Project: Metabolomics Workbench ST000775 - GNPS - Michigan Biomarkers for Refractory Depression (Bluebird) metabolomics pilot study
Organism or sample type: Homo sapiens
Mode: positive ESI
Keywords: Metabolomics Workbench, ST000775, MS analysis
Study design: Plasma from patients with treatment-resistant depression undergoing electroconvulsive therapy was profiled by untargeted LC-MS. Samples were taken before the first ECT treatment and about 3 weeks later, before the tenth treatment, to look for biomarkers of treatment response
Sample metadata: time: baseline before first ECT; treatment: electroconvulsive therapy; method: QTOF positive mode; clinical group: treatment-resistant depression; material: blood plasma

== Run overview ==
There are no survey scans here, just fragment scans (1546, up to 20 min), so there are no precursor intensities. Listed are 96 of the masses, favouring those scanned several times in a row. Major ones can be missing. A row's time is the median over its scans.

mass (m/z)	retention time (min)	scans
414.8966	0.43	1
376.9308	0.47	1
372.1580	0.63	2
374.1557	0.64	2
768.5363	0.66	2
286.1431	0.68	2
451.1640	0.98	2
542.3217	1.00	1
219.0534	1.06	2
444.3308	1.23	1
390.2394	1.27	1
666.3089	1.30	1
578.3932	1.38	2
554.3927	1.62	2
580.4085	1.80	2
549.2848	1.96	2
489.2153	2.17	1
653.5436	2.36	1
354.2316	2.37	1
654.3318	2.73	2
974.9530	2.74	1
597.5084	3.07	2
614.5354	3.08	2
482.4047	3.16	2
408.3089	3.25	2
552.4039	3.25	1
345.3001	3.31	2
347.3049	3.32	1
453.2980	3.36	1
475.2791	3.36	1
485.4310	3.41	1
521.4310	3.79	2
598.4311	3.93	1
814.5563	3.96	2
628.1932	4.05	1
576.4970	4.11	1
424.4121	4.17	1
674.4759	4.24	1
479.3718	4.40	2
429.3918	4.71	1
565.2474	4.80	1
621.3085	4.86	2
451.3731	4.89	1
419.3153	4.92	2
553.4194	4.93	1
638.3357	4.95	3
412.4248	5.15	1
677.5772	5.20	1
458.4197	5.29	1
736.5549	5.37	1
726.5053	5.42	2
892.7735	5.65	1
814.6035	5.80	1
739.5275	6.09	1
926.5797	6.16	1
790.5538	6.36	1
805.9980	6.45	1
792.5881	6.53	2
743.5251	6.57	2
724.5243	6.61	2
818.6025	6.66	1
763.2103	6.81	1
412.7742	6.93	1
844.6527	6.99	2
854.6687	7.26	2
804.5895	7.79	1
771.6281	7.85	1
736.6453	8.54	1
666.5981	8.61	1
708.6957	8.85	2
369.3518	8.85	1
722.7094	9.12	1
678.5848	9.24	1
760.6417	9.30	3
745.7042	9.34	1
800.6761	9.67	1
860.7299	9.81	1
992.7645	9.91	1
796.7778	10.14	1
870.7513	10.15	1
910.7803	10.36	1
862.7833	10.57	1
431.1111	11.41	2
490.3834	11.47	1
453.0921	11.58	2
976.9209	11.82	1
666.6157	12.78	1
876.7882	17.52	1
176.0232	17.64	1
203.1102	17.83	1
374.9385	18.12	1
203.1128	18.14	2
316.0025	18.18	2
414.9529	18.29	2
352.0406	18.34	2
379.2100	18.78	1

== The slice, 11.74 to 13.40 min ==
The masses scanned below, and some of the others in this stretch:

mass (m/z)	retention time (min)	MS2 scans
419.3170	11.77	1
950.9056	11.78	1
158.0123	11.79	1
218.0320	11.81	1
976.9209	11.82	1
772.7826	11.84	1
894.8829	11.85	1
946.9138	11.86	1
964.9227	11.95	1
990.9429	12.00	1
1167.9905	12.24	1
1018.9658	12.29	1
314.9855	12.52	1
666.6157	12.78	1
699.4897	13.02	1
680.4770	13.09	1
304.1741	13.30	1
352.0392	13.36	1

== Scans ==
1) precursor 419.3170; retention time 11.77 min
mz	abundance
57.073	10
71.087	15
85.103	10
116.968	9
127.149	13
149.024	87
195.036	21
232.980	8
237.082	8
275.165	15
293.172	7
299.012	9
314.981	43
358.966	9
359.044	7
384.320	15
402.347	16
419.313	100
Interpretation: Tentative composition C26H43O4+.

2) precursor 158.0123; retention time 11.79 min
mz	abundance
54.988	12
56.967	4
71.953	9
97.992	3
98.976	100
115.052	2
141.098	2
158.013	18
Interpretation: Reads as inorganic or metal-containing ion. Confidence 0.80.

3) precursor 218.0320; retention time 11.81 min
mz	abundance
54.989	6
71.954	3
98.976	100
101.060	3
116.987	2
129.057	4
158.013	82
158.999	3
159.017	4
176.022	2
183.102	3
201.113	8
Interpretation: Probably not a sample metabolite as such: calcium adduct ion, CaC6H12NO5+. Confidence 0.62.

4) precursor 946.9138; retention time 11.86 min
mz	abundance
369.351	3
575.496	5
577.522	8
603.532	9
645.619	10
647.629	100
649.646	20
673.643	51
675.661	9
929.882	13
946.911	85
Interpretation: Composition C61H120NO5+; not identified further.

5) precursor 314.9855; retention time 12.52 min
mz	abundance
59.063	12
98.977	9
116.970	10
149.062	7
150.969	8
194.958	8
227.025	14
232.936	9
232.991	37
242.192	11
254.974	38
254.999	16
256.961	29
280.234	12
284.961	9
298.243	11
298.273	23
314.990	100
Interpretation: Reads as metal adduct ion. Confidence 0.58.

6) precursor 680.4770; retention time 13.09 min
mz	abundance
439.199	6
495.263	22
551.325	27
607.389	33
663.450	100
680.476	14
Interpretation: [M+NH4]+ of C42H63O4P; probably Tris(2,4-di-tert-butylphenyl)phosphate, CC(C)(C)c1ccc(OP(=O)(Oc2ccc(C(C)(C)C)cc2C(C)(C)C)Oc2ccc(C(C)(C)C)cc2C(C)(C)C)c(C(C)(C)C)c1 or a near isomer. Confidence 0.78.
Structure candidates for C42H63O4P [M+NH4]+, most likely first:
Tris(2,4-di-tert-butylphenyl)phosphate, CC(C)(C)c1ccc(OP(=O)(Oc2ccc(C(C)(C)C)cc2C(C)(C)C)Oc2ccc(C(C)(C)C)cc2C(C)(C)C)c(C(C)(C)C)c1 0.36
tris(3,5-ditert-butylphenyl) phosphate, CC(C)(C)c1cc(OP(=O)(Oc2cc(C(C)(C)C)cc(C(C)(C)C)c2)Oc2cc(C(C)(C)C)cc(C(C)(C)C)c2)cc(C(C)(C)C)c1 0.04
none of these 0.60
Assigned peaks:
m/z 607.389 C38H56O4P+ loss of C4H11N
m/z 663.450 C42H64O4P+ loss of NH3
m/z 680.476 C42H67NO4P+ (precursor)

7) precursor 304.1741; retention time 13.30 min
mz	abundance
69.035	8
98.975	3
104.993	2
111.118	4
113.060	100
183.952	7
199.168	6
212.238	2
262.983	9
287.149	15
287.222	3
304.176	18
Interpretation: Tentative composition C14H26NO6+. This spectrum alone may not be enough to confirm it. Confidence 0.65.
Structure candidates for C14H22O6 [M+NH4]+, most likely first:
C=C(C)C(=O)OCCOCCOCCOC(=O)C(=C)C 0.49
none of these 0.51
Assigned peaks:
m/z 113.060 C6H9O2+
m/z 287.149 C14H23O6+ loss of NH3
m/z 304.176 C14H26NO6+ (precursor)

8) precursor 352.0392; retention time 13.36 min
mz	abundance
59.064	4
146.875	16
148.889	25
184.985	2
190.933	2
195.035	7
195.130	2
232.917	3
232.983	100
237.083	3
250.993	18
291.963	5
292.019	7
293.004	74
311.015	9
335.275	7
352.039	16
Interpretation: Candidate ion formulas, none certain: C16H15ClNO4S+, score 0.10.

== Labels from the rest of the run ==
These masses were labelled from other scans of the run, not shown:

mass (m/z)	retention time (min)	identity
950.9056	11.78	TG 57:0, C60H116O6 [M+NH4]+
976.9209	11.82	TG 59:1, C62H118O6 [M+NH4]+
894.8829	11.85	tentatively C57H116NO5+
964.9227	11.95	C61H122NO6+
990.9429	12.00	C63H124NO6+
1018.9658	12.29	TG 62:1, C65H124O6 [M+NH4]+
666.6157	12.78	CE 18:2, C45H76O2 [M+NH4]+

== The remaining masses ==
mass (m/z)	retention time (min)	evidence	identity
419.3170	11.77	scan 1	tentatively C26H43O4+
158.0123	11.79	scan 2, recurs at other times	probably an inorganic or metal-containing ion (perhaps background, or a peak's tail)
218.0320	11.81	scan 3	probably a calcium adduct ion
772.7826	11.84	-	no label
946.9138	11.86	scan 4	probably C61H120NO5+
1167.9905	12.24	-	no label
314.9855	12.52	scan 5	probably a metal adduct ion
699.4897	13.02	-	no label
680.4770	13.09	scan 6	likely Tris(2,4-di-tert-butylphenyl)phosphate or an isomer, C42H63O4P [M+NH4]+, usually a lab contaminant
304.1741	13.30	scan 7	tentatively C14H26NO6+
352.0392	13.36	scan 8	no label